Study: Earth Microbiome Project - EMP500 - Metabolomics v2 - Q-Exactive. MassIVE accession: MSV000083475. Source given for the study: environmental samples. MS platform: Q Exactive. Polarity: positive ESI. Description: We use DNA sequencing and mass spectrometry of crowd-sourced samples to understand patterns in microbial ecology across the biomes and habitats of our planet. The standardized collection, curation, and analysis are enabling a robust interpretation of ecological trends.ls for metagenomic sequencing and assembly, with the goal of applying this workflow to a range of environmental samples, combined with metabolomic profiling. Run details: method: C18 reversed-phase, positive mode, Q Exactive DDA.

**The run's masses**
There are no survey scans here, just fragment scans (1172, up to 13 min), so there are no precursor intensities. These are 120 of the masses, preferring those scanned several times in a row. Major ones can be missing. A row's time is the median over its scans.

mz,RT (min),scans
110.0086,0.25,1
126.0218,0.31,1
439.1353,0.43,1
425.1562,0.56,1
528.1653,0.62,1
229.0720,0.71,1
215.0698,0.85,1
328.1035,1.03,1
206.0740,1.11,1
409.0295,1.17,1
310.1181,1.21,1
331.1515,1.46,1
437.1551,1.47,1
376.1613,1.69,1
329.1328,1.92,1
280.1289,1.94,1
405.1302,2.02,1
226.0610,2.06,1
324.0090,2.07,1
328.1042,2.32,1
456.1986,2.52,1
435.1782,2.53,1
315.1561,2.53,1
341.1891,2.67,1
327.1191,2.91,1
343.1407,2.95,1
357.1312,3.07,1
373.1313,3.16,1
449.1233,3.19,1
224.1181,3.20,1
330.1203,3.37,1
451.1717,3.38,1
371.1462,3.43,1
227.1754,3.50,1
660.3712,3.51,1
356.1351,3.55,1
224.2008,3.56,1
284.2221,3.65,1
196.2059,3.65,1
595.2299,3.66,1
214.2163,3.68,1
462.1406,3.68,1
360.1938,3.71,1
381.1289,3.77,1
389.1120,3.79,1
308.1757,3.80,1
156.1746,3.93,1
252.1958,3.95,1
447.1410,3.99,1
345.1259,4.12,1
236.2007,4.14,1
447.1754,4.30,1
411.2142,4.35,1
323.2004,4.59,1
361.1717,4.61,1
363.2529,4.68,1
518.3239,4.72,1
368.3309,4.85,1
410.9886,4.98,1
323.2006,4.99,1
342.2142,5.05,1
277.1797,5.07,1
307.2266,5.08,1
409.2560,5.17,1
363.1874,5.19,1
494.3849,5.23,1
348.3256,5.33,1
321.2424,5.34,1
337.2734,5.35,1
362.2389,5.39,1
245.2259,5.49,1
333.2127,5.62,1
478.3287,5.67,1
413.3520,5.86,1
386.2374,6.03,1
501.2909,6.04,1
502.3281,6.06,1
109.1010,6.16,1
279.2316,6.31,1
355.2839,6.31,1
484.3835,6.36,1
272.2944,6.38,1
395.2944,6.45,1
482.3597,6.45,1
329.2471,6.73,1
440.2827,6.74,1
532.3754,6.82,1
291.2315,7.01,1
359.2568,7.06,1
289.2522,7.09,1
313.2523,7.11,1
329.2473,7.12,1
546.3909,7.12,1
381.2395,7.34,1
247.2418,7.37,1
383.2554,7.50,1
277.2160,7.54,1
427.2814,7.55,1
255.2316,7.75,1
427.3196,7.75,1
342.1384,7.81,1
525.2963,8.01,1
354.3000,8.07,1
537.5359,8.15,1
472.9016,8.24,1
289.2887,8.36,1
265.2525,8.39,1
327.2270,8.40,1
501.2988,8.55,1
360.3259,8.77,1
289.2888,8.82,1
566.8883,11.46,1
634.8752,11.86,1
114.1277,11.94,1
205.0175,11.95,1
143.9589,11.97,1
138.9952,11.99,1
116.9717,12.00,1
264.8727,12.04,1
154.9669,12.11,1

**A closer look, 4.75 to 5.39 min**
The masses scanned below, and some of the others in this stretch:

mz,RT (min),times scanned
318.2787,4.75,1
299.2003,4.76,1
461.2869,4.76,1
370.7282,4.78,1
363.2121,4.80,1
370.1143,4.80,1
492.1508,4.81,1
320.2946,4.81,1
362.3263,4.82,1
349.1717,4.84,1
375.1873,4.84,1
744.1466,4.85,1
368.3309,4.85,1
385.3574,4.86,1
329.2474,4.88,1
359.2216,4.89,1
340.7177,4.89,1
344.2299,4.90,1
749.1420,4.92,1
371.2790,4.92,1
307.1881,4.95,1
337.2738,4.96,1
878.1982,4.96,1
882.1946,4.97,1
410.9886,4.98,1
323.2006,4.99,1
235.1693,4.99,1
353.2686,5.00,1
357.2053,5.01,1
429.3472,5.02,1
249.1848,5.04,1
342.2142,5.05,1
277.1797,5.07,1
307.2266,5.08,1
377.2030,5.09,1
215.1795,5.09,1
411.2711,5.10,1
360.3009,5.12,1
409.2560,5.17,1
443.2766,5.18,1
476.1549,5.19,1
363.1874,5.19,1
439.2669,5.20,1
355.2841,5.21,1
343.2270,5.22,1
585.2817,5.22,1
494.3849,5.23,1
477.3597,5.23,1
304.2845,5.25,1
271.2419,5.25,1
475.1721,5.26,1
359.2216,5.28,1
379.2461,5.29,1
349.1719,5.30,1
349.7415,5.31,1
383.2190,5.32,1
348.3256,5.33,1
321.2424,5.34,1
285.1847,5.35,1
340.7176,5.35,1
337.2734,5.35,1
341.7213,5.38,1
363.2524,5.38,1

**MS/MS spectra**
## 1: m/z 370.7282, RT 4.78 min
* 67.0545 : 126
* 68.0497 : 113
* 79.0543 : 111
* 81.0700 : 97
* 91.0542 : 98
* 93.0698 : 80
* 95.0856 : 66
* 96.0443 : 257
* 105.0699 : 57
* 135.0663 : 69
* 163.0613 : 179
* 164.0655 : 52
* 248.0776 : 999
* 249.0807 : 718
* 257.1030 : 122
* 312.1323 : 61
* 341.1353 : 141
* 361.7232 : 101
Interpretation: By mass alone: 96.0443 C5H6NO+, 91.0542 C7H7+, 79.0543 C6H7+, 68.0497 C4H6N+, 67.0545 C5H7+. Formula: undetermined. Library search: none.

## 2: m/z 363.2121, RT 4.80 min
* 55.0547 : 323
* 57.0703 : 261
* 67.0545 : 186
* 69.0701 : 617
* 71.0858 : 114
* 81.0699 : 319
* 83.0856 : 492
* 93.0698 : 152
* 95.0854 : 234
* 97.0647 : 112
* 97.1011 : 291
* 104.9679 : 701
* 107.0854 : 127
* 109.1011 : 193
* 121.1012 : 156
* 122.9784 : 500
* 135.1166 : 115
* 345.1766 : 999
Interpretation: By mass alone: 97.1011 C7H13+, 95.0854 C7H11+, 83.0856 C6H11+, 81.0699 C6H9+, 69.0701 C5H9+. Formula: undetermined. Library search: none.

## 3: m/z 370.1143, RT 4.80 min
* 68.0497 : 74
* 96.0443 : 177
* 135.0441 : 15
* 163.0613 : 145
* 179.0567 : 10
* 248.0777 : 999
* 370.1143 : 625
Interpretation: By mass alone: 96.0443 C5H6NO+, 68.0497 C4H6N+. Formula: undetermined. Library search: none.

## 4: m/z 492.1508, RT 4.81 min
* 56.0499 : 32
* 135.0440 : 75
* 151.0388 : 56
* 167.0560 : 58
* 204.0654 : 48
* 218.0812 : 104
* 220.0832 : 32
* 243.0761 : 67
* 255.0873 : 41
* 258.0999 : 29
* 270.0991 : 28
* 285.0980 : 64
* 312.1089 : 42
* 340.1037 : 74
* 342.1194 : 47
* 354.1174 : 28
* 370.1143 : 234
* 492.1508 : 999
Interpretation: Ion C24H22N5O7+, likely [M+H]+ of C24H21N5O7; structure open. Confidence 0.98. Class: Carboxylic acids and derivatives.
Structure candidates for C24H21N5O7 [M+H]+, most likely first: CN1C(=O)N=C(Nc2nc(Cc3ccc4c(c3)OCO4)c(Cc3ccc4c(c3O)OCO4)n2C)C1=O (in silico) 0.09 | CN1C(=O)N=C(Nc2nc(Cc3ccc4c(c3)OCO4)c(Cc3cc4c(cc3O)OCO4)n2C)C1=O (in silico) 0.04 | not listed 0.87

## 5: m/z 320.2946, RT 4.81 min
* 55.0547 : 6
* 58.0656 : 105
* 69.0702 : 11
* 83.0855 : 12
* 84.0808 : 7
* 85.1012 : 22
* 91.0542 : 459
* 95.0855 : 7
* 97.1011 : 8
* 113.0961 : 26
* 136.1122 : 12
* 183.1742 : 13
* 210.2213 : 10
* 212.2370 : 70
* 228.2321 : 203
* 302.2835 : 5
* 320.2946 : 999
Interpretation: Fragments: 228.2321 C14H30NO+, 212.2370 C14H30N+, 91.0542 C7H7+, 58.0656 C3H8N+. Ion C21H38NO+, likely [M]+ of C21H38NO; structure open. Confidence 0.93. Class: Benzene and substituted derivatives.
Structure candidates for C21H38NO [M]+, most likely first: benzyl-(12-hydroxydodecyl)-dimethylazanium, C[N+](C)(CCCCCCCCCCCCO)Cc1ccccc1 0.48 | benzyl-(2-hydroxydodecyl)-dimethylazanium, CCCCCCCCCCC(O)C[N+](C)(C)Cc1ccccc1 0.12 | benzyl-(11-hydroxydodecyl)-dimethylazanium, CC(O)CCCCCCCCCC[N+](C)(C)Cc1ccccc1 0.10 | not listed 0.30

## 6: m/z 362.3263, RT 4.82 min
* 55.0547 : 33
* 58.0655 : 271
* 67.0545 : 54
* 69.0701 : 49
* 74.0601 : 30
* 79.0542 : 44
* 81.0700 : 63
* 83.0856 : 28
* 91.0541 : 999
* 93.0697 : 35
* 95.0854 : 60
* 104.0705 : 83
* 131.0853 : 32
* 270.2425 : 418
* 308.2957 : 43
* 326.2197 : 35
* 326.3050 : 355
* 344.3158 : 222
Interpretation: Tentative composition C20H44NO4+. Confidence 0.88.

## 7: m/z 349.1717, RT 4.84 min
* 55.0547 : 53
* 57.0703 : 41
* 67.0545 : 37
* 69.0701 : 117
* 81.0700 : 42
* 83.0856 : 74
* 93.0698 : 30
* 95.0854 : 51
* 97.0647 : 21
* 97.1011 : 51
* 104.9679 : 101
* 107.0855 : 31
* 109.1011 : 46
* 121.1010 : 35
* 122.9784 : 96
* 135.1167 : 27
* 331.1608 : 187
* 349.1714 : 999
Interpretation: Mass differences fit H2O to 331.1608. By mass alone: 109.1011 C8H13+, 97.1011 C7H13+, 95.0854 C7H11+, 83.0856 C6H11+, 69.0701 C5H9+. Formula: undetermined. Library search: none.

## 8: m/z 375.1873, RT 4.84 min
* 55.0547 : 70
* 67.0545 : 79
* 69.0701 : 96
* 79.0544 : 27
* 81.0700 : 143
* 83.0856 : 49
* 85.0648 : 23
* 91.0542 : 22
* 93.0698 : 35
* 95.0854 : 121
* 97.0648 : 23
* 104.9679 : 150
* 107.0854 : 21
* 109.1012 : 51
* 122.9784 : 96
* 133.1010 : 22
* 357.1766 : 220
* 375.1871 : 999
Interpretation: Mass differences fit H2O to 357.1766. Tentative composition C15H27N4O7+. This spectrum alone may not be enough to confirm it. Confidence 0.57.

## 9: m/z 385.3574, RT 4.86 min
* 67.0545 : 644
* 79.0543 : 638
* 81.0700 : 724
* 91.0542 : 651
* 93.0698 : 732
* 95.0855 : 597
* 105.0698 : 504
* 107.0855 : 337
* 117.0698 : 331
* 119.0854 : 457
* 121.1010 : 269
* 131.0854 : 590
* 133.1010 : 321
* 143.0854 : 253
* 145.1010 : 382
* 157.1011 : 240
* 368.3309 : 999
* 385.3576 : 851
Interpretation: Fragments: 368.3309 C26H42N+, 93.0698 C7H9+, 91.0542 C7H7+, 81.0700 C6H9+. Ion C26H45N2+, likely [M+H]+ of C26H44N2; structure open. Confidence 0.82.

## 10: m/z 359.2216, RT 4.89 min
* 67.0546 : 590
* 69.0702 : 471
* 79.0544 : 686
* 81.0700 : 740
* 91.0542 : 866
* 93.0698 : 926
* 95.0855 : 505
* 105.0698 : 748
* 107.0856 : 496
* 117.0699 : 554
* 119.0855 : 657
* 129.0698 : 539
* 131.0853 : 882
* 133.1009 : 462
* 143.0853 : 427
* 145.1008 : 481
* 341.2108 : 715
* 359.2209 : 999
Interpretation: Ion C22H31O4+, likely [M+H]+ of C22H30O4; structure open. Confidence 0.94.
Structure candidates for C22H30O4 [M+H]+, most likely first: Canrenoic acid, CC12CCC(=O)C=C1C=CC1C2CCC2(C)C1CCC2(O)CCC(=O)O 0.20 | 13-epi-13-J4-NeuroP, CCC1C(=O)C=CC1C=CC(O)CC=CCC=CCC=CCCC(=O)O 0.04 | not listed 0.76

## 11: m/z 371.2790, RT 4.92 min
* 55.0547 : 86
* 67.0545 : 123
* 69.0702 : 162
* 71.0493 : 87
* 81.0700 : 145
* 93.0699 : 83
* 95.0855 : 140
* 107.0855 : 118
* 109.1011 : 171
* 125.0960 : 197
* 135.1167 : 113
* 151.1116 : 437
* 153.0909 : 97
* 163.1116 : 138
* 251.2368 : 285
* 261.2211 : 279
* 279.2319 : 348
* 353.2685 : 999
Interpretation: Mass differences fit H2O to 353.2685. A weak lead: MG 18:2;O, C21H38O5, [M+H]+. Confidence 0.83.

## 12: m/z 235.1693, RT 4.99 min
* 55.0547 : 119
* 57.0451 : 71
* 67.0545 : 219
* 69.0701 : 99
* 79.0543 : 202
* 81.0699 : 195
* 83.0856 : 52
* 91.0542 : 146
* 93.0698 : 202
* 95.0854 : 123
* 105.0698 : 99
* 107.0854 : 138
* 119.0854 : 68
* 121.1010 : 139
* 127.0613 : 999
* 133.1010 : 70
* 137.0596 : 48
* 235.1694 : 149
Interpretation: Composition C15H23O2+; not identified further. Confidence 0.99.

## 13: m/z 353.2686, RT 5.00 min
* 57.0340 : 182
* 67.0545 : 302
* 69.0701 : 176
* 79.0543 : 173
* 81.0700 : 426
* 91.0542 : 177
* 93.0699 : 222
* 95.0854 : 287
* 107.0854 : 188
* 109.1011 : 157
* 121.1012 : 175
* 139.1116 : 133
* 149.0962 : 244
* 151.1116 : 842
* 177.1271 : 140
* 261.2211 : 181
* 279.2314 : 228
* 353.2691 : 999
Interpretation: Elutes with scan 11, and together they fit one molecule, C21H38O5, as [M+H]+ there and [M+H-H2O]+ here. That would make the ion C21H37O4+.

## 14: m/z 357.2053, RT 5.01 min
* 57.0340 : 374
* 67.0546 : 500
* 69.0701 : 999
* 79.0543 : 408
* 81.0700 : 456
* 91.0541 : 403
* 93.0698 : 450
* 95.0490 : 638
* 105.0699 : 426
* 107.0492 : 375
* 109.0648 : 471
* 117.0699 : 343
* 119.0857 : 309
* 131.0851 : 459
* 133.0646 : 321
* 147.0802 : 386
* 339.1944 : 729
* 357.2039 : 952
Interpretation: Composition C22H29O4+; not identified further. Confidence 0.99.

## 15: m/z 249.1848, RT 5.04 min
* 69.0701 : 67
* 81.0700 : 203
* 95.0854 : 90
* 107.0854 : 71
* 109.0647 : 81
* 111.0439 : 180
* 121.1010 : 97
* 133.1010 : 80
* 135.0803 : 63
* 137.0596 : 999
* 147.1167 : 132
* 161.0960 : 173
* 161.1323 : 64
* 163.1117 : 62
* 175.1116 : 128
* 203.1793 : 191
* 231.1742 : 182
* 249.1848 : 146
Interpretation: Fragments: 137.0596 C8H9O2+, 81.0700 C6H9+. Composition C16H25O2+; not identified further. Confidence 0.99.

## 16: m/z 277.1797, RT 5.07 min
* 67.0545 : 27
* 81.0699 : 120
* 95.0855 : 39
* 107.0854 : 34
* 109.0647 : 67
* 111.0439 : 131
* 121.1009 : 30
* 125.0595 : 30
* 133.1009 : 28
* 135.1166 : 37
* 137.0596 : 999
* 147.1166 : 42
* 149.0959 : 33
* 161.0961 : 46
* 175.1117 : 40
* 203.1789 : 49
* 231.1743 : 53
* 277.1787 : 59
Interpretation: Composition C17H25O3+; not identified further. Confidence 1.00.

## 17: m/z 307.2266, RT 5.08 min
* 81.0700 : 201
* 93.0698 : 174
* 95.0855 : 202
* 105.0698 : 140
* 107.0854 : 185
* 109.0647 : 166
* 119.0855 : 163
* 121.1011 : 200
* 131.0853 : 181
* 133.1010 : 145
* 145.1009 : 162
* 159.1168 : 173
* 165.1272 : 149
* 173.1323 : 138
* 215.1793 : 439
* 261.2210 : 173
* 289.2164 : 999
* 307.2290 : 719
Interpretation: Fragments: 289.2164 C19H29O2+, 215.1793 C16H23+. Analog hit: FA 18:3 | [M+H-H2O]+ | delta +46.0055 | +CH2O2. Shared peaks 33, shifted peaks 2. That gives C19H31O3+. The formula is firmer than the structure.

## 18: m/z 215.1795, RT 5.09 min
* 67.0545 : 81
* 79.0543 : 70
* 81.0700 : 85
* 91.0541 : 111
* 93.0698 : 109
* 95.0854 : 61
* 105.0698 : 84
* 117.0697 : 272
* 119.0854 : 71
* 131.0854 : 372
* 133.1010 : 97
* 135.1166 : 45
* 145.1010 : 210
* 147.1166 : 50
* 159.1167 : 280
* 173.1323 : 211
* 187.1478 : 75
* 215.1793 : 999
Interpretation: Peaks explained: 173.1323 C13H17+, 159.1167 C12H15+, 145.1010 C11H13+, 131.0854 C10H11+, 117.0697 C9H9+, 91.0541 C7H7+. Composition C16H23+; not identified further. Confidence 1.00.

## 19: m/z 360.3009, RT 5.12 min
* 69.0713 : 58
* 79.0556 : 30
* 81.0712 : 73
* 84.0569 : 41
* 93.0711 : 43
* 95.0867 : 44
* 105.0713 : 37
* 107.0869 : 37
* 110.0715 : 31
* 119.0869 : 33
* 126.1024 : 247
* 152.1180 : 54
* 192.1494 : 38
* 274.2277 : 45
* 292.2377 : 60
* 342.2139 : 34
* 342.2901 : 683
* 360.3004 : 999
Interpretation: Mass differences fit H2O to 342.2901. Assigned product ions: 342.2901 C22H36N3+, 292.2377 C17H30N3O+, 274.2277 C17H28N3+, 192.1494 C11H18N3+, 152.1180 C8H14N3+, 126.1024 C6H12N3+. Tentative composition C22H38N3O+. Confidence 0.51.

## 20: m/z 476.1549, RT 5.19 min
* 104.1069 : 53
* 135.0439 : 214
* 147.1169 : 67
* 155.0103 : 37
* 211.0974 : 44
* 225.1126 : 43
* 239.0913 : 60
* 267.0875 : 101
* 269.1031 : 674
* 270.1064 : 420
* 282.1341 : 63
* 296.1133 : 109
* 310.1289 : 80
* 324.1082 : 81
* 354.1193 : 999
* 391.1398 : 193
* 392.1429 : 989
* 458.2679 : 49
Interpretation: By mass alone: 147.1169 C11H15+, 104.1069 C5H14NO+. Formula: undetermined. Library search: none.

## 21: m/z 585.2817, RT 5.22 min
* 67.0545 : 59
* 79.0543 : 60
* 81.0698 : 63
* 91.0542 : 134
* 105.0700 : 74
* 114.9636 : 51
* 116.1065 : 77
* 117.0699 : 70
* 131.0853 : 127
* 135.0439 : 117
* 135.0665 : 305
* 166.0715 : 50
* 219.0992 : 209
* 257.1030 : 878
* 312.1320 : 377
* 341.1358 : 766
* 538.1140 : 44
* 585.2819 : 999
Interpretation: Tentative composition C34H42NaO7+. This ion alone may not settle the call. Confidence 0.68.

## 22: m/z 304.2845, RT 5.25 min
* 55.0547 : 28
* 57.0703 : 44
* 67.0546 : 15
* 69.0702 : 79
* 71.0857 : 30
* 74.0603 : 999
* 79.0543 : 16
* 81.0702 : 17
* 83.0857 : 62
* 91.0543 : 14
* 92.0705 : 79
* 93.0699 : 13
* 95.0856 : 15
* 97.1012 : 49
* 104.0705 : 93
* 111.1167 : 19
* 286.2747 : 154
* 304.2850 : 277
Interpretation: Ion C17H38NO3+, likely [M+H]+ of C17H37NO3; structure open. Confidence 0.83.

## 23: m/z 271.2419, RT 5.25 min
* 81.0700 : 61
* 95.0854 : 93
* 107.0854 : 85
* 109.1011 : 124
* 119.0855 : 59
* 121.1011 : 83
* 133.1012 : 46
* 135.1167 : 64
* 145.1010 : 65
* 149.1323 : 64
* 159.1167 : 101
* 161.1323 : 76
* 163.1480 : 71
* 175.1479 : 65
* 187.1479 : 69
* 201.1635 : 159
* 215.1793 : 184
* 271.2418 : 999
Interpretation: Composition C20H31+; not identified further. Confidence 1.00.

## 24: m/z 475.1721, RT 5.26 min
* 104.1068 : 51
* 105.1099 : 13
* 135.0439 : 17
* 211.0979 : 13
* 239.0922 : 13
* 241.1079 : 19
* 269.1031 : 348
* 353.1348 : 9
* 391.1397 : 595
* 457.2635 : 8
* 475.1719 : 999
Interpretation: By mass alone: 104.1068 C5H14NO+. Formula: undetermined. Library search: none.

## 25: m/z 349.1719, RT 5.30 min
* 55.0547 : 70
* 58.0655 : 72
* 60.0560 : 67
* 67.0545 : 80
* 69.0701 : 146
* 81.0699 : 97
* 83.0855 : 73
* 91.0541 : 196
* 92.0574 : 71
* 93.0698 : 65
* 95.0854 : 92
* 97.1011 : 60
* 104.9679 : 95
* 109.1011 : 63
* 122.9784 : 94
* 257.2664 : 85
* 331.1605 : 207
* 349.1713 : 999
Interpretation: Mass differences fit H2O to 331.1605. By mass alone: 95.0854 C7H11+, 91.0541 C7H7+, 81.0699 C6H9+, 69.0701 C5H9+, 67.0545 C5H7+. Formula: undetermined. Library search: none.

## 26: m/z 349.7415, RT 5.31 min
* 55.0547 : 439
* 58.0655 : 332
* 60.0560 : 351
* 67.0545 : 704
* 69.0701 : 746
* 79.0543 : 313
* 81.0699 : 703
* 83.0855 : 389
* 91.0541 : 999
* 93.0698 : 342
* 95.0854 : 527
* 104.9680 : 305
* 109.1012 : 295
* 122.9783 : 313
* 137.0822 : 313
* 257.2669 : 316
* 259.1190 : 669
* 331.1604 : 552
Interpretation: By mass alone: 95.0854 C7H11+, 91.0541 C7H7+, 81.0699 C6H9+, 69.0701 C5H9+, 67.0545 C5H7+. Formula: undetermined. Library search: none.

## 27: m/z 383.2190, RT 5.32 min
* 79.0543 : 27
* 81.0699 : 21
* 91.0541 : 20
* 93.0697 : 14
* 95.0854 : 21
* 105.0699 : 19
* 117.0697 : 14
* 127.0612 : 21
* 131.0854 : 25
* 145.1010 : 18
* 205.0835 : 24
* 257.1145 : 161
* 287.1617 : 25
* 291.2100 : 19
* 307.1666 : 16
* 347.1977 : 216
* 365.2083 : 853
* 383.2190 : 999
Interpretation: Mass differences fit H2O to 365.2083, 2 H2O to 347.1977. Assigned ions: 365.2083 C22H30NaO3+, 257.1145 C14H18NaO3+. Tentatively Iloprost, CC#CCC(C)C(O)C=CC1C(O)CC2CC(=CCCCC(=O)O)CC21 (C22H32O4, [M+Na]+). Confidence 0.66.
Structure candidates for C22H32O4 [M+Na]+, most likely first: Iloprost, CC#CCC(C)C(O)C=CC1C(O)CC2CC(=CCCCC(=O)O)CC21 0.66 | O=C(O)CCCC=C1CC2CC(O)C(C#CC(O)C3CCCCC3)C2C1 0.11 | CC#CCC(C)CC=C(O)C1C(O)CC2C=C(CCCCC(=O)O)CC21 0.04 | O=C(O)CCCC=C1CC2C1CCC(O)C2C#CCC1(O)CCCCC1 0.04 | not listed 0.15

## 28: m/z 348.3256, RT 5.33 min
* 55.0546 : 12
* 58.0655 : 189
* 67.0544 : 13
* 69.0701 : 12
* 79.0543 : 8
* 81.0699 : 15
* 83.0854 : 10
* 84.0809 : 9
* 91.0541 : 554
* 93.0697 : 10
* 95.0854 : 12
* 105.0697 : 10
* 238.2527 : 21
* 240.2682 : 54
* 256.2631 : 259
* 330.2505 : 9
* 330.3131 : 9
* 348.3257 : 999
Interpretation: Fragments: 256.2631 C16H34NO+, 240.2682 C16H34N+, 91.0541 C7H7+, 58.0655 C3H8N+. Composition C23H42NO+; not identified further. Confidence 1.00. Class: Benzene and substituted derivatives.

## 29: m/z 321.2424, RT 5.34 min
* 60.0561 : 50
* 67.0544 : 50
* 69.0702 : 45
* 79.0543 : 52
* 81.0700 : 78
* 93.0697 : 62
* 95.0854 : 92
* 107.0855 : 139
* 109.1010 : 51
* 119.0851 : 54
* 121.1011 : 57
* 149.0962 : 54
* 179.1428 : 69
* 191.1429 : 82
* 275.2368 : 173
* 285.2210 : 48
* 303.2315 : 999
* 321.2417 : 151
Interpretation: Mass differences fit H2O to 303.2315, CH2O2 to 275.2368. Assigned product ions: 303.2315 C20H31O2+, 275.2368 C19H31O+, 107.0855 C8H11+. Tentatively 12,15-Epoxy-13,14-dimethyloctadeca-12,14,16-trienoic acid, CC=Cc1oc(CCCCCCCCCCC(=O)O)c(C)c1C or a related isomer (C20H32O3, [M+H]+). Confidence 0.56.

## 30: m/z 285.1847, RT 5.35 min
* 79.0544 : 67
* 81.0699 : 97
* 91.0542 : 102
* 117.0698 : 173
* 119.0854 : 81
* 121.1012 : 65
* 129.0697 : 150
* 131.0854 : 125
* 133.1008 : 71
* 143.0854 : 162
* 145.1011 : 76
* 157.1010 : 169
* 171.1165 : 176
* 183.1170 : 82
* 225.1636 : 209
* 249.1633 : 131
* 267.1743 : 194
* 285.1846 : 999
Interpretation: Composition C19H25O2+; not identified further. May be an in-source fragment. Confidence 1.00.

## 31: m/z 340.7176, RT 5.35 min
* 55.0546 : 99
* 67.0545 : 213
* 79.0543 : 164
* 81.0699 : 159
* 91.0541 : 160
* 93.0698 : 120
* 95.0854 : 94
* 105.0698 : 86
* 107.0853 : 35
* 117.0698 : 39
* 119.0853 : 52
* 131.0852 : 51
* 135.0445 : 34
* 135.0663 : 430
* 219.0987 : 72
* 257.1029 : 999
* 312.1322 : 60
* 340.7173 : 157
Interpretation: By mass alone: 135.0663 C6H7N4+, 91.0541 C7H7+, 81.0699 C6H9+, 79.0543 C6H7+, 67.0545 C5H7+. Formula: undetermined. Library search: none.

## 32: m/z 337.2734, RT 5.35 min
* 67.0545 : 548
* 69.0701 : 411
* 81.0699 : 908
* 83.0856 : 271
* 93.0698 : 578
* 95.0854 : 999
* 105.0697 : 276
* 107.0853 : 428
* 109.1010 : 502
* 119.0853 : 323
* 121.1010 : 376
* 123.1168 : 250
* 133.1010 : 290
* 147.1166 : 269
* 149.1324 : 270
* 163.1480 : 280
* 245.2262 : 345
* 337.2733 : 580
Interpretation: Composition C21H37O3+; not identified further. Confidence 1.00.

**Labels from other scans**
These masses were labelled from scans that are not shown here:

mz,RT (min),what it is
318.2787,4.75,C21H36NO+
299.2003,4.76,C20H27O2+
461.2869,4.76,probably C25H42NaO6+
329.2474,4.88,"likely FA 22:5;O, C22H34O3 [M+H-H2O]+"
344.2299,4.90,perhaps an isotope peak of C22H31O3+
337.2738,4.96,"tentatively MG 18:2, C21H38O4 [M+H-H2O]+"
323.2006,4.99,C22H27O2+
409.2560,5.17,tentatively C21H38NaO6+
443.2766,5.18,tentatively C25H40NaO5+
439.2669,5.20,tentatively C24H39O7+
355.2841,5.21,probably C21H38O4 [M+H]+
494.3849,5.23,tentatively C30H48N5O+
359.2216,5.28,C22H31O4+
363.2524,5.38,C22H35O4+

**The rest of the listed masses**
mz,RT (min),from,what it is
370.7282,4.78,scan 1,unknown
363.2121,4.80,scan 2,unknown
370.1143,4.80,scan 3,unknown
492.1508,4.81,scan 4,probably C24H21N5O7 [M+H]+
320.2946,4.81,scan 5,probably C21H38NO [M]+
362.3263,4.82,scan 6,tentatively C20H44NO4+
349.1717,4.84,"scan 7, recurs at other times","unknown (perhaps background, or a peak's tail)"
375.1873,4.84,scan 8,tentatively C15H27N4O7+
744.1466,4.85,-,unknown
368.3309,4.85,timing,probably [M+H-NH3]+ of the molecule that gives 385.3574 (C26H44N2)
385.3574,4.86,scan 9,probably C26H44N2 [M+H]+
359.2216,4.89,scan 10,probably C22H30O4 [M+H]+
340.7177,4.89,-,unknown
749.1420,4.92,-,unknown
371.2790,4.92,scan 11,"tentatively MG 18:2;O, C21H38O5 [M+H]+"
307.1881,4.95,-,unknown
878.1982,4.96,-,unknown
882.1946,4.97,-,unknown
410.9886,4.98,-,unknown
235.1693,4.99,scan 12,C15H23O2+
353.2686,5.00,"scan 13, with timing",probably [M+H-H2O]+ of the molecule that gives 371.2790 (tentatively MG 18:2;O)
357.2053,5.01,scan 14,C22H29O4+
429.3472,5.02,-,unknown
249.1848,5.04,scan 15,C16H25O2+
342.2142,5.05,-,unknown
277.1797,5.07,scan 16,C17H25O3+
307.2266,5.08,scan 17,C19H31O3+
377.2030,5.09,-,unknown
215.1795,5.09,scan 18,C16H23+
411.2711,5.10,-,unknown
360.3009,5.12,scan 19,tentatively C22H38N3O+
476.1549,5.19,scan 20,unknown
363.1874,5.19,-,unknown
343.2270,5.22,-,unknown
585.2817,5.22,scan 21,tentatively C34H42NaO7+
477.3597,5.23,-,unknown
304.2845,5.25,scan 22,probably C17H37NO3 [M+H]+
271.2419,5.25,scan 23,C20H31+
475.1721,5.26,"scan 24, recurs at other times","unknown (perhaps background, or a peak's tail)"
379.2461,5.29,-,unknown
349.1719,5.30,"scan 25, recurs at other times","unknown (perhaps background, or a peak's tail)"
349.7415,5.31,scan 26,unknown
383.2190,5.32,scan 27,"tentatively Iloprost, C22H32O4 [M+Na]+"
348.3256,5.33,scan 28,C23H42NO+
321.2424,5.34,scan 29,"tentatively 12,15-Epoxy-13,14-dimethyloctadeca-12,14,16-trienoic acid or an isomer, C20H32O3 [M+H]+"
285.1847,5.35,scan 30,C19H25O2+
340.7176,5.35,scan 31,unknown
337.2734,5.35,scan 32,C21H37O3+
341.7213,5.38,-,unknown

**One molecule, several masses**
- At 4.86 min, 2 masses probably come from one molecule, C26H44N2: 385.3574 [M+H]+ and 368.3309 [M+H-NH3]+.
- At 4.92 min, 2 masses probably come from one molecule, tentatively MG 18:2;O (C21H38O5): 371.2790 [M+H]+ and 353.2686 [M+H-H2O]+.